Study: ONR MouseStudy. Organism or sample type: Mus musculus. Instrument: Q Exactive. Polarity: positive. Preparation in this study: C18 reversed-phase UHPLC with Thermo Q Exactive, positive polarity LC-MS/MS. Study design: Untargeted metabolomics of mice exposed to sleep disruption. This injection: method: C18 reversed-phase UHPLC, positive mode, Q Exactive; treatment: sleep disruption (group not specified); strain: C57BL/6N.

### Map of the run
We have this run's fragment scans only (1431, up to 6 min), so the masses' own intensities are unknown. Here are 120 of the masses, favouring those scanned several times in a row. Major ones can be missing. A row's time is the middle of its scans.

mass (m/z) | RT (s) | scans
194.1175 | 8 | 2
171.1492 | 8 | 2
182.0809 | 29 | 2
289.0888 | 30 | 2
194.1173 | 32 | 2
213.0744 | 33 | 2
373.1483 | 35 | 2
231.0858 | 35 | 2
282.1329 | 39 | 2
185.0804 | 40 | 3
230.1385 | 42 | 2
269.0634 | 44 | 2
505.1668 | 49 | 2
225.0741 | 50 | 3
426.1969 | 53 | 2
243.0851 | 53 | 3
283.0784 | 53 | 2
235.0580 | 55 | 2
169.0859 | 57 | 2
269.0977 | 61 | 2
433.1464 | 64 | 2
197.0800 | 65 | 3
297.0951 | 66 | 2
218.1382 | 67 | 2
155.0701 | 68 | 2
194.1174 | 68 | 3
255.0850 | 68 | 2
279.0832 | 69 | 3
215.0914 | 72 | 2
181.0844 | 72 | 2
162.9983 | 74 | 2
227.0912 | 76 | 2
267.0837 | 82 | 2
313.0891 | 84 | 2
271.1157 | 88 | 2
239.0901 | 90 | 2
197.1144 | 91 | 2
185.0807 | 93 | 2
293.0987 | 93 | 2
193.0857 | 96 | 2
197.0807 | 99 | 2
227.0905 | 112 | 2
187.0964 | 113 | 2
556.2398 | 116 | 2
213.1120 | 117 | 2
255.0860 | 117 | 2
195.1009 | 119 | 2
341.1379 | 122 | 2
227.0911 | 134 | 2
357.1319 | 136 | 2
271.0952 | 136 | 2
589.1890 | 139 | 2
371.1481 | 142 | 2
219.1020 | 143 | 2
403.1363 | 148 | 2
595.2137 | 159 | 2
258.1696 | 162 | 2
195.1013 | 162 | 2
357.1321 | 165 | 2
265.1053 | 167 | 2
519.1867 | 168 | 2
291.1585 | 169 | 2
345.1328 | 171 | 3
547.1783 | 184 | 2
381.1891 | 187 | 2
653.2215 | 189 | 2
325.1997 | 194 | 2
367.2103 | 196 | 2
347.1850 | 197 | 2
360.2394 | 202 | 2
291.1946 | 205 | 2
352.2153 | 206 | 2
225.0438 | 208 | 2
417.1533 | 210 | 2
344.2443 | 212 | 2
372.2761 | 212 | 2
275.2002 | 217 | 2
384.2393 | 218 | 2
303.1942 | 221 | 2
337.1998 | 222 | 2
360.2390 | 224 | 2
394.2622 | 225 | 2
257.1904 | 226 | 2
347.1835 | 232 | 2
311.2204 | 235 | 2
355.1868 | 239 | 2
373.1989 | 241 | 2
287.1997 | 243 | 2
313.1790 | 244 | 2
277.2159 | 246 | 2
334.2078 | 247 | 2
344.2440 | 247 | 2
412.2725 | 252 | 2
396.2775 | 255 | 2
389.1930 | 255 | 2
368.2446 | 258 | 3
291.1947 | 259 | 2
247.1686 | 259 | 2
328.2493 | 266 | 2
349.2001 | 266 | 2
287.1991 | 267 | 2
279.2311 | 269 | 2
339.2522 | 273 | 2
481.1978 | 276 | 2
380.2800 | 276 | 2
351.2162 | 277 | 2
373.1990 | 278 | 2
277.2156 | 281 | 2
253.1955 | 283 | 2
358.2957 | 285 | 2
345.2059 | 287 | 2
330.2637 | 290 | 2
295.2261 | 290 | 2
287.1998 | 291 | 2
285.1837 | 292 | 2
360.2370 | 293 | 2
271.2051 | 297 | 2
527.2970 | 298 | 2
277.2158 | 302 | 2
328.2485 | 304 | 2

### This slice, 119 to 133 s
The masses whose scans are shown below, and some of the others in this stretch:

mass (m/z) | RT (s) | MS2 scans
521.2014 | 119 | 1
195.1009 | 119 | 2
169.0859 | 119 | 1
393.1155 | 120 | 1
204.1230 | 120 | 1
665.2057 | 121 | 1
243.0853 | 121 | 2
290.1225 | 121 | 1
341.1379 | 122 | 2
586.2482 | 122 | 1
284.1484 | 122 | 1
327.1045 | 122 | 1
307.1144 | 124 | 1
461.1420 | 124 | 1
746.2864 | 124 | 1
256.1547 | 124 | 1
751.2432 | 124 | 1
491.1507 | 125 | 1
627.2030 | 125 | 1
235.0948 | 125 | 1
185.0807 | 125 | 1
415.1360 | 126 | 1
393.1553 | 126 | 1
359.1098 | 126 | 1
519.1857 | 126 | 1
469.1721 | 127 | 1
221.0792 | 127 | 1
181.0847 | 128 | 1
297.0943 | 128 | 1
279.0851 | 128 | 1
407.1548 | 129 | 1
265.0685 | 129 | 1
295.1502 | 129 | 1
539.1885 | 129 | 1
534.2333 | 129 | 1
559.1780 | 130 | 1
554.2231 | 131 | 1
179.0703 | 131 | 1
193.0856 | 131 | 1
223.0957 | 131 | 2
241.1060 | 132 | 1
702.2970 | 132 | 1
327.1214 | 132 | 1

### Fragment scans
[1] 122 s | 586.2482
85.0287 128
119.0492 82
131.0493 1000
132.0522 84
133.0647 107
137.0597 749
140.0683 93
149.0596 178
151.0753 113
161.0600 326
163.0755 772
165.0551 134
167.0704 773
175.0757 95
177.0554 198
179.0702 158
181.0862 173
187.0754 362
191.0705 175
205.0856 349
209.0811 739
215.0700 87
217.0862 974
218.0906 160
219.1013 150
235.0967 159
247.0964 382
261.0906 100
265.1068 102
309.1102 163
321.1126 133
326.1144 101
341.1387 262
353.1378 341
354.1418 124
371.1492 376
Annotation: Tentatively COc1cc(C=CCO)ccc1OC(CO)C(OC1OC(CO)C(O)C(O)C1O)c1cc(OC)c(O)c(OC)c1 or a related isomer (C27H36O13, [M+NH4]+). Confidence 0.50.
Candidates for C27H36O13 [M+NH4]+, with the chance of each: COc1cc(C=CCO)ccc1OC(CO)C(OC1OC(CO)C(O)C(O)C1O)c1cc(OC)c(O)c(OC)c1 11%; something else 89%
Peak assignments: m/z 85.0287 C4H5O2+; m/z 119.0492 C8H7O+; m/z 131.0493 C9H7O+; m/z 133.0647 C9H9O+; m/z 137.0597 C8H9O2+; m/z 149.0596 C9H9O2+; m/z 151.0753 C9H11O2+; m/z 161.0600 C10H9O2+; m/z 163.0755 C10H11O2+; m/z 165.0551 C9H9O3+; m/z 167.0704 C9H11O3+; m/z 175.0757 C11H11O2+; m/z 177.0554 C10H9O3+; m/z 179.0702 C10H11O3+; m/z 181.0862 C10H13O3+; m/z 187.0754 C12H11O2+; m/z 191.0705 C11H11O3+; m/z 205.0856 C12H13O3+; m/z 209.0811 C11H13O4+; m/z 215.0700 C13H11O3+; m/z 217.0862 C13H13O3+; m/z 219.1013 C13H15O3+; m/z 235.0967 C13H15O4+; m/z 247.0964 C14H15O4+; m/z 261.0906 C18H13O2+; m/z 265.1068 C14H17O5+; m/z 321.1126 C20H17O4+

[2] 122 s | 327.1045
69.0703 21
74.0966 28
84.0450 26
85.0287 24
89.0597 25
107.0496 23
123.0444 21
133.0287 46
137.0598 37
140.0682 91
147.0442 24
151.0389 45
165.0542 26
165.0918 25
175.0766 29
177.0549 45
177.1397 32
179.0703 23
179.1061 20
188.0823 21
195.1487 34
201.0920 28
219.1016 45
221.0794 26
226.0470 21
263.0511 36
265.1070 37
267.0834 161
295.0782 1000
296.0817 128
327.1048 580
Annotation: Mass differences fit CH4O to 295.0782, C2H4O2 to 267.0834.

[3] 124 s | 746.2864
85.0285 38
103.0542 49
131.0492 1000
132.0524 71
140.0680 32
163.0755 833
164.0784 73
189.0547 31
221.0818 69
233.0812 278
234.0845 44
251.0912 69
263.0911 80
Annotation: Ion C33H48NO18+, likely [M+NH4]+ of C33H44O18; structure open. Confidence 0.99. Likely class: Lignan glycosides.
Peak assignments: m/z 103.0542 C8H7+; m/z 131.0492 C9H7O+; m/z 163.0755 C10H11O2+; m/z 221.0818 C12H13O4+; m/z 233.0812 C13H13O4+; m/z 251.0912 C13H15O5+; m/z 263.0911 C14H15O5+

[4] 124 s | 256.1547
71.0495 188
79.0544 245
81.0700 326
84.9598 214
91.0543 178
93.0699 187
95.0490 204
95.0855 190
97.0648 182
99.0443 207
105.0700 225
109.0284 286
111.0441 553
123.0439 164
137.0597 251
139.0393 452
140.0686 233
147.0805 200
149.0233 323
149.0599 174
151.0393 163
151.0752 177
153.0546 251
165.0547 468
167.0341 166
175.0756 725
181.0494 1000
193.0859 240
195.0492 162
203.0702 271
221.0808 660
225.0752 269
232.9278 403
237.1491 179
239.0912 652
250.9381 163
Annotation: Tentative composition C13H22NO4+. Another ion of the same compound would help confirm this. Confidence 0.63.
Peak assignments: m/z 71.0495 C4H7O+; m/z 79.0544 C6H7+; m/z 81.0700 C6H9+; m/z 91.0543 C7H7+; m/z 93.0699 C7H9+; m/z 95.0490 C6H7O+; m/z 95.0855 C7H11+; m/z 97.0648 C6H9O+; m/z 99.0443 C5H7O2+; m/z 105.0700 C8H9+; m/z 109.0284 C6H5O2+; m/z 111.0441 C6H7O2+; m/z 123.0439 C7H7O2+; m/z 137.0597 C8H9O2+; m/z 139.0393 C7H7O3+; m/z 147.0805 C10H11O+; m/z 151.0752 C9H11O2+; m/z 153.0546 C8H9O3+; m/z 175.0756 C11H11O2+; m/z 193.0859 C11H13O3+

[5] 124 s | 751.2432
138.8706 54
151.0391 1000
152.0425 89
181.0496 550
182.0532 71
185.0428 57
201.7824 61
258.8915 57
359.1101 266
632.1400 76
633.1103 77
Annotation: Appears at about the same time as scan 3, and the two masses fit one molecule, C33H44O18, as [M+NH4]+ there and [M+Na]+ here. So this ion is probably C33H44NaO18+.
Peak assignments: m/z 151.0391 C8H7O3+; m/z 181.0496 C9H9O4+; m/z 185.0428 C6H10NaO5+; m/z 359.1101 C17H20NaO7+

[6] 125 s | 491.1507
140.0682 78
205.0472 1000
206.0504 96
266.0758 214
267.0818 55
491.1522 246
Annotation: Ion C22H28NaO11+, likely [M+Na]+ of C22H28O11; structure open. Confidence 0.96.
Candidates for C22H28O11 [M+Na]+, with the chance of each: COc1cc(C(=O)C(CO)Oc2c(OC)cc(C(O)C(O)CO)cc2OC)cc(OC)c1O (in silico) 19%; something else 81%
Peak assignments: m/z 205.0472 C9H10NaO4+; m/z 266.0758 C11H15NaO6+•; m/z 491.1522 C22H28NaO11+ (precursor)

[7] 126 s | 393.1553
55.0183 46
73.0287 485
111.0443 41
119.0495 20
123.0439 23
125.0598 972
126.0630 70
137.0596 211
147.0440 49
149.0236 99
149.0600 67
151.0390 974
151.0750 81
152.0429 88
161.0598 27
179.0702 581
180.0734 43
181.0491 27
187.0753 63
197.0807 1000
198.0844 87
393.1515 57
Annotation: Composition C20H25O8+; not identified further. Confidence 1.00. Likely class: Organooxygen compounds.
Peak assignments: m/z 55.0183 C3H3O+; m/z 73.0287 C3H5O2+; m/z 111.0443 C6H7O2+; m/z 125.0598 C7H9O2+; m/z 137.0596 C8H9O2+; m/z 147.0440 C9H7O2+; m/z 149.0236 C8H5O3+; m/z 149.0600 C9H9O2+; m/z 151.0390 C8H7O3+; m/z 151.0750 C9H11O2+; m/z 179.0702 C10H11O3+; m/z 187.0753 C12H11O2+; m/z 197.0807 C10H13O4+; m/z 393.1515 C20H25O8+ (precursor)

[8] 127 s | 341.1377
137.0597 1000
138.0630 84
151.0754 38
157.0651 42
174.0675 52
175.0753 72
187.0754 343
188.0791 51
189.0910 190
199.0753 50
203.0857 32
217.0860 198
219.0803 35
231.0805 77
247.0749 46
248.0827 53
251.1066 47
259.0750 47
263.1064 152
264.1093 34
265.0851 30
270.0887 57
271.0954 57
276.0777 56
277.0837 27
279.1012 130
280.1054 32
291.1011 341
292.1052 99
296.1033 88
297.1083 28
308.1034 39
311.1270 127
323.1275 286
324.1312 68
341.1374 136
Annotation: Composition C20H21O5+; not identified further. Confidence 1.00.
Peak assignments: m/z 137.0597 C8H9O2+; m/z 157.0651 C11H9O+; m/z 175.0753 C11H11O2+; m/z 187.0754 C12H11O2+; m/z 189.0910 C12H13O2+; m/z 199.0753 C13H11O2+; m/z 217.0860 C13H13O3+; m/z 231.0805 C17H11O+; m/z 247.0749 C17H11O2+; m/z 251.1066 C17H15O2+ loss of C3H6O3; m/z 259.0750 C18H11O2+; m/z 263.1064 C18H15O2+ loss of C2H6O3; m/z 271.0954 C16H15O4+ loss of C4H6O; m/z 279.1012 C18H15O3+ loss of C2H6O2; m/z 291.1011 C19H15O3+; m/z 311.1270 C19H19O4+ loss of CH2O; m/z 323.1275 C20H19O4+ loss of H2O; m/z 341.1374 C20H21O5+ (precursor)

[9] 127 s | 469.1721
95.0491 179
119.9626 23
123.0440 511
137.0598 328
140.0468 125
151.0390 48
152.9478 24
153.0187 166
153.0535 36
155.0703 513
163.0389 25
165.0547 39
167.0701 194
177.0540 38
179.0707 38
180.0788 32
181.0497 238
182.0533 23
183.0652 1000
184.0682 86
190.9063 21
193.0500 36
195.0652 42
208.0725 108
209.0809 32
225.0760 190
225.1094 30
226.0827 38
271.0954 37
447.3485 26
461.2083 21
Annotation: Ion C22H29O11+, likely [M+H]+ of C22H28O11; structure open. Confidence 0.93.
Candidates for C22H28O11 [M+H]+, with the chance of each: COc1cc(C(=O)C(CO)Oc2c(OC)cc(C(O)C(O)CO)cc2OC)cc(OC)c1O (in silico) 13%; something else 87%
Peak assignments: m/z 95.0491 C6H7O+; m/z 123.0440 C7H7O2+; m/z 137.0598 C8H9O2+; m/z 140.0468 C7H8O3+•; m/z 151.0390 C8H7O3+; m/z 153.0187 C7H5O4+; m/z 155.0703 C8H11O3+; m/z 167.0701 C9H11O3+; m/z 181.0497 C9H9O4+; m/z 183.0652 C9H11O4+; m/z 195.0652 C10H11O4+; m/z 208.0725 C11H12O4+•; m/z 225.0760 C11H13O5+

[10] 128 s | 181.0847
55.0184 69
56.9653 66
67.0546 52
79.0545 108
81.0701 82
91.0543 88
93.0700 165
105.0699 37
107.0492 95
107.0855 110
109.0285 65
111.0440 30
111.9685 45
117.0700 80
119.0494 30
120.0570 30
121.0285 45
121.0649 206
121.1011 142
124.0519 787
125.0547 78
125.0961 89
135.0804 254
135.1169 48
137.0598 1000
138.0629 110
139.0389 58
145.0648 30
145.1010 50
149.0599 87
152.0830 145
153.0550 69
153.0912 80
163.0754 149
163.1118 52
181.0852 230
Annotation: Composition C10H13O3+; not identified further. Confidence 0.99.
Peak assignments: m/z 55.0184 C3H3O+; m/z 67.0546 C5H7+; m/z 79.0545 C6H7+; m/z 81.0701 C6H9+; m/z 91.0543 C7H7+ loss of C3H6O3; m/z 93.0700 C7H9+ loss of C3H4O3; m/z 107.0492 C7H7O+ loss of C3H6O2; m/z 107.0855 C8H11+ loss of C2H2O3; m/z 109.0285 C6H5O2+ loss of C4H8O; m/z 117.0700 C9H9+ loss of CH2O2 + H2O; m/z 121.0285 C7H5O2+ loss of C3H8O; m/z 121.0649 C8H9O+ loss of C2H4O2; m/z 124.0519 C7H8O2+•; m/z 125.0961 C8H13O+ loss of C2O2; m/z 135.0804 C9H11O+ loss of CH2O2; m/z 137.0598 C8H9O2+ loss of C2H4O; m/z 139.0389 C7H7O3+ loss of C3H6; m/z 149.0599 C9H9O2+ loss of CH4O; m/z 152.0830 C9H12O2+•; m/z 153.0550 C8H9O3+ loss of C2H4; m/z 153.0912 C9H13O2+ loss of CO; m/z 163.0754 C10H11O2+ loss of H2O; m/z 181.0852 C10H13O3+ (precursor)

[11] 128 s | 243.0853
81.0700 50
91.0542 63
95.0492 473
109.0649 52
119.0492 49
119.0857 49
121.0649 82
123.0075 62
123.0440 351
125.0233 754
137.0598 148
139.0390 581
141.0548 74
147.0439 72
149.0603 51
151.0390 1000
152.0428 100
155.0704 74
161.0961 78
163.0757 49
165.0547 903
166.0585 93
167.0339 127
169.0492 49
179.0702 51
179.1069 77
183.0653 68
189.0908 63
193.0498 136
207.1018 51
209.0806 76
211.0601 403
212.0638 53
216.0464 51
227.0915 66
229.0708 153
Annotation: Ion C11H15O6+, likely [M+H]+ of C11H14O6; structure open. Confidence 0.96.
Candidates for C11H14O6 [M+H]+, with the chance of each: Elenolic acid, COC(=O)C1=COC(C)C(C=O)C1CC(=O)O 12%; something else 88%
Peak assignments: m/z 81.0700 C6H9+; m/z 91.0542 C7H7+; m/z 95.0492 C6H7O+; m/z 109.0649 C7H9O+; m/z 119.0492 C8H7O+; m/z 119.0857 C9H11+; m/z 121.0649 C8H9O+; m/z 123.0440 C7H7O2+; m/z 125.0233 C6H5O3+; m/z 137.0598 C8H9O2+; m/z 139.0390 C7H7O3+; m/z 141.0548 C7H9O3+; m/z 147.0439 C9H7O2+; m/z 149.0603 C9H9O2+ loss of C2H6O4; m/z 151.0390 C8H7O3+ loss of C3H8O3; m/z 155.0704 C8H11O3+ loss of C3H4O3; m/z 163.0757 C10H11O2+ loss of CH4O4; m/z 165.0547 C9H9O3+ loss of C2H6O3; m/z 167.0339 C8H7O4+ loss of C3H8O2; m/z 169.0492 C8H9O4+ loss of C3H6O2; m/z 179.0702 C10H11O3+ loss of CH2O2 + H2O; m/z 183.0653 C9H11O4+ loss of C2H4O2; m/z 193.0498 C10H9O4+; m/z 211.0601 C10H11O5+ loss of CH4O; m/z 229.0708 C10H13O6+ loss of CH2

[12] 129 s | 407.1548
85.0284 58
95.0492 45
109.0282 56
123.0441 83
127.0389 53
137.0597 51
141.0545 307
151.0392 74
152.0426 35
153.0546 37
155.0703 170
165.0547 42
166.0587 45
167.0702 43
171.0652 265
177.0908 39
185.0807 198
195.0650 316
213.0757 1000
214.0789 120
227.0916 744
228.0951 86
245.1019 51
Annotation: Ion C17H27O11+, likely [M+H]+ of C17H26O11; structure open. Confidence 0.98.
Peak assignments: m/z 85.0284 C4H5O2+; m/z 95.0492 C6H7O+; m/z 109.0282 C6H5O2+; m/z 123.0441 C7H7O2+; m/z 127.0389 C6H7O3+; m/z 137.0597 C8H9O2+; m/z 141.0545 C7H9O3+; m/z 151.0392 C8H7O3+; m/z 155.0703 C8H11O3+; m/z 165.0547 C9H9O3+; m/z 167.0702 C9H11O3+; m/z 171.0652 C8H11O4+; m/z 185.0807 C9H13O4+; m/z 195.0650 C10H11O4+; m/z 213.0757 C10H13O5+; m/z 227.0916 C11H15O5+; m/z 245.1019 C11H17O6+

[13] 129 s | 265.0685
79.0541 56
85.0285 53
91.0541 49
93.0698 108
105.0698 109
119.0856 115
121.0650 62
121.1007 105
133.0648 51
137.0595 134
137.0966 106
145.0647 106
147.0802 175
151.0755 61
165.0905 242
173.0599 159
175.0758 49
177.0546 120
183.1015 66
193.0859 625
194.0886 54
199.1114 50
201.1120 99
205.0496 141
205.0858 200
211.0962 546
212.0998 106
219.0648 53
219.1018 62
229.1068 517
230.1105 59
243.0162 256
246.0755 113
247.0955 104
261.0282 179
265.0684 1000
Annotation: Composition C11H14NaO6+; not identified further. Another ion of the same compound would help confirm this. Confidence 0.96.
Peak assignments: m/z 79.0541 C6H7+; m/z 85.0285 C4H5O2+; m/z 91.0541 C7H7+; m/z 93.0698 C7H9+; m/z 105.0698 C8H9+; m/z 119.0856 C9H11+; m/z 121.0650 C8H9O+; m/z 133.0648 C9H9O+; m/z 137.0595 C8H9O2+; m/z 137.0966 C9H13O+; m/z 145.0647 C10H9O+; m/z 147.0802 C10H11O+; m/z 151.0755 C9H11O2+; m/z 173.0599 C11H9O2+; m/z 177.0546 C10H9O3+; m/z 205.0496 C11H9O4+; m/z 265.0684 C11H14NaO6+ (precursor)

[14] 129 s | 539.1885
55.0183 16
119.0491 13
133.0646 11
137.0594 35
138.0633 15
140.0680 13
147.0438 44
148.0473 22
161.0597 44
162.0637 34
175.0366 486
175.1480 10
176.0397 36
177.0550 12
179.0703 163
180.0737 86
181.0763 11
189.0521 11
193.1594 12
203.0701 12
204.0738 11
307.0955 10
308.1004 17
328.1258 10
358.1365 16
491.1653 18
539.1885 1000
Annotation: Tentatively COc1cc(C(O)C(CO)Oc2ccc(C(O)C(CO)c3ccc(O)c(OC)c3)cc2OC)ccc1O or a related isomer (C27H32O10, [M+Na]+). Confidence 0.51.
Candidates for C27H32O10 [M+Na]+, with the chance of each: COc1cc(C(O)C(CO)Oc2ccc(C(O)C(CO)c3ccc(O)c(OC)c3)cc2OC)ccc1O 41%; something else 59%
Peak assignments: m/z 137.0594 C8H9O2+; m/z 147.0438 C9H7O2+; m/z 161.0597 C10H9O2+; m/z 175.0366 C8H8NaO3+; m/z 179.0703 C10H11O3+; m/z 539.1885 C27H32NaO10+ (precursor)

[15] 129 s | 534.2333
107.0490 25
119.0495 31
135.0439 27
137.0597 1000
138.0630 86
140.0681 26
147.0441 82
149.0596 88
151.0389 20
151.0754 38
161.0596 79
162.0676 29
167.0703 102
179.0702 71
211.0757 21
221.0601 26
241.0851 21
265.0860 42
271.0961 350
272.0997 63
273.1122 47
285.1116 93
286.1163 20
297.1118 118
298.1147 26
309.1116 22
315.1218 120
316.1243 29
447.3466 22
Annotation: Comes out with scan 14, and together they fit one molecule, C27H32O10, as [M+Na]+ there and [M+NH4]+ here. The ion is then C27H36NO10+.
Candidates for C27H32O10 [M+NH4]+, with the chance of each: COc1cc(C(O)C(CO)Oc2ccc(C(O)C(CO)c3ccc(O)c(OC)c3)cc2OC)ccc1O 44%; COc1cc(C(O)C(CO)Oc2ccc(C(O)C(CO)Oc3ccccc3OC)cc2OC)ccc1O 6%; something else 50%
Peak assignments: m/z 137.0597 C8H9O2+; m/z 147.0441 C9H7O2+; m/z 149.0596 C9H9O2+; m/z 161.0596 C10H9O2+; m/z 167.0703 C9H11O3+; m/z 179.0702 C10H11O3+; m/z 265.0860 C17H13O3+; m/z 271.0961 C16H15O4+; m/z 273.1122 C16H17O4+; m/z 285.1116 C17H17O4+; m/z 297.1118 C18H17O4+; m/z 315.1218 C18H19O5+

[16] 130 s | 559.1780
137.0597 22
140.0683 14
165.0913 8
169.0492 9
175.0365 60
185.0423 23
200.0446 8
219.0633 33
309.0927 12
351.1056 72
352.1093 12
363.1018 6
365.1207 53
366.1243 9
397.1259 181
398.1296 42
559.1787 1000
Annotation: Ion C26H32NaO12+, likely [M+Na]+ of C26H32O12; structure open. Confidence 1.00.
Peak assignments: m/z 137.0597 C8H9O2+; m/z 165.0913 C10H13O2+; m/z 169.0492 C8H9O4+; m/z 175.0365 C8H8NaO3+; m/z 185.0423 C6H10NaO5+; m/z 219.0633 C10H12NaO4+; m/z 365.1207 C16H22NaO8+; m/z 397.1259 C20H22NaO7+; m/z 559.1787 C26H32NaO12+ (precursor)

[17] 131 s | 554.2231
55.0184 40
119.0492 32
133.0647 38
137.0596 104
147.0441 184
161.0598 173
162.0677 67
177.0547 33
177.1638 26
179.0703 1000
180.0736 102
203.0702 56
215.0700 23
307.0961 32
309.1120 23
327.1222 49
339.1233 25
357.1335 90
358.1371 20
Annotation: Elutes with scan 16, and the two masses fit one molecule, C26H32O12, as [M+Na]+ there and [M+NH4]+ here. That would make the ion C26H36NO12+.
Peak assignments: m/z 137.0596 C8H9O2+; m/z 147.0441 C9H7O2+; m/z 161.0598 C10H9O2+; m/z 179.0703 C10H11O3+; m/z 203.0702 C12H11O3+; m/z 327.1222 C19H19O5+; m/z 357.1335 C20H21O6+

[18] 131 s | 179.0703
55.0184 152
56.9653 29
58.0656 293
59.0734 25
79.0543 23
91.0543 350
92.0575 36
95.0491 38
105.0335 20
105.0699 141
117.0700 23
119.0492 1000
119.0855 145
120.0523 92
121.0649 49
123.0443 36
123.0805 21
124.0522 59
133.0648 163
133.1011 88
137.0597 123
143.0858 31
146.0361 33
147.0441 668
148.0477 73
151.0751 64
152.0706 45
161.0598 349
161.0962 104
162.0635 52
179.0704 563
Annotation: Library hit: Coniferyl aldehyde; C10H10O3; [M+H]+; COc1cc(C=CC=O)ccc1O. Compound class: Benzenoids / Phenols.
Peak assignments: m/z 55.0184 C3H3O+; m/z 79.0543 C6H7+; m/z 91.0543 C7H7+ benzyl/tropylium; m/z 95.0491 C6H7O+ loss of C4H4O2; m/z 105.0699 C8H9+ loss of C2H2O3; m/z 119.0492 C8H7O+ loss of C2H4O2; m/z 121.0649 C8H9O+ loss of C2H2O2; m/z 123.0443 C7H7O2+ loss of C3H4O; m/z 123.0805 C8H11O+ loss of C2O2; m/z 133.0648 C9H9O+ loss of CH2O2; m/z 137.0597 C8H9O2+ loss of C2H2O; m/z 147.0441 C9H7O2+ coumaroyl acylium; m/z 151.0751 C9H11O2+ loss of CO; m/z 161.0598 C10H9O2+ loss of H2O; m/z 179.0704 C10H11O3+ (precursor)

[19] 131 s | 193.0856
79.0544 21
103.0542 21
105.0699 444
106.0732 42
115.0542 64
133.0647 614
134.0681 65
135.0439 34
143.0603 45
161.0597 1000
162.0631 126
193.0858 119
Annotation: Composition C11H13O3+; not identified further. Confidence 1.00. Likely class: Phenols.
Peak assignments: m/z 105.0699 C8H9+ loss of C3H4O3; m/z 115.0542 C9H7+ loss of C2H6O3; m/z 133.0647 C9H9O+ loss of C2H4O2; m/z 161.0597 C10H9O2+ loss of CH4O; m/z 193.0858 C11H13O3+ (precursor)

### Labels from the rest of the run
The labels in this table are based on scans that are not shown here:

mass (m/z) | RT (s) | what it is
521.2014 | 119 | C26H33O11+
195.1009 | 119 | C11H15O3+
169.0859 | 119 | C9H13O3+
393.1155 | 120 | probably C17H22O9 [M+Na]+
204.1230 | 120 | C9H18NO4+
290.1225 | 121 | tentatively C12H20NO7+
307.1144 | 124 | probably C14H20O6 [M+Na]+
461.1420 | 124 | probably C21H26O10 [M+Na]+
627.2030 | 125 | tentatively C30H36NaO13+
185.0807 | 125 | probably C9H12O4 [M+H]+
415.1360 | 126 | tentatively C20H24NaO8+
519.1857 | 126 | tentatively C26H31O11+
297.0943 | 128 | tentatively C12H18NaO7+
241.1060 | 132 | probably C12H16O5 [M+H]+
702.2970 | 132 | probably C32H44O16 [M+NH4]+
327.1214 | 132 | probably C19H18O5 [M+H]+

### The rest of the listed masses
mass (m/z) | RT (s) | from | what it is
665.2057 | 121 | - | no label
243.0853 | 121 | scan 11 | probably C11H14O6 [M+H]+
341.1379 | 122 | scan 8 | C20H21O5+
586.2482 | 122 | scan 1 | tentatively COc1cc(C=CCO)ccc1OC(CO)C(OC1OC(CO)C(O)C(O)C1O)c1cc(OC)c(O)c(OC)c1 or an isomer, C27H36O13 [M+NH4]+
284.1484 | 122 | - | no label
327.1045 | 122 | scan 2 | no label
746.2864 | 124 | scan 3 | probably C33H44O18 [M+NH4]+
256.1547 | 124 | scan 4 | tentatively C13H22NO4+
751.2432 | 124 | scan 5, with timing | probably [M+Na]+ of the molecule that gives 746.2864 (C33H44O18)
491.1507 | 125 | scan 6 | probably C22H28O11 [M+Na]+
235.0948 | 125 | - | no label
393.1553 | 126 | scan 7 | C20H25O8+
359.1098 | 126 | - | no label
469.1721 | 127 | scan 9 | probably C22H28O11 [M+H]+
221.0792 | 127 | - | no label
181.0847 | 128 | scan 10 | C10H13O3+
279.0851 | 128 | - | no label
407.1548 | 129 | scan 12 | probably C17H26O11 [M+H]+
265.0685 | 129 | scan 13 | probably C11H14NaO6+
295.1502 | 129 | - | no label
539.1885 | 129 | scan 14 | tentatively COc1cc(C(O)C(CO)Oc2ccc(C(O)C(CO)c3ccc(O)c(OC)c3)cc2OC)ccc1O or an isomer, C27H32O10 [M+Na]+
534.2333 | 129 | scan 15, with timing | probably [M+NH4]+ of the molecule that gives 539.1885 (C27H32O10)
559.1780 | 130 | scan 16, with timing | probably [M+Na]+ of the molecule that gives 554.2231 (C26H32O12)
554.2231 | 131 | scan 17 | probably C26H32O12 [M+NH4]+
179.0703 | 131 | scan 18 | putatively Coniferyl aldehyde, C10H10O3 [M+H]+
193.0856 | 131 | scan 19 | C11H13O3+
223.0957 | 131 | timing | probably [M+H-H2O]+ of the molecule that gives 241.1060 (C12H16O5)

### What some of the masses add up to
- At 124 s, 2 masses probably come from one molecule, C33H44O18: 746.2864 [M+NH4]+ and 751.2432 [M+Na]+.
- At 129 s, 2 masses probably come from one molecule, tentatively COc1cc(C(O)C(CO)Oc2ccc(C(O)C(CO)c3ccc(O)c(OC)c3)cc2OC)ccc1O or an isomer (C27H32O10): 539.1885 [M+Na]+ and 534.2333 [M+NH4]+.
- At 131 s, 2 masses probably come from one molecule, C26H32O12: 554.2231 [M+NH4]+ and 559.1780 [M+Na]+.
- At 132 s, 2 masses probably come from one molecule, C12H16O5: 241.1060 [M+H]+ and 223.0957 [M+H-H2O]+.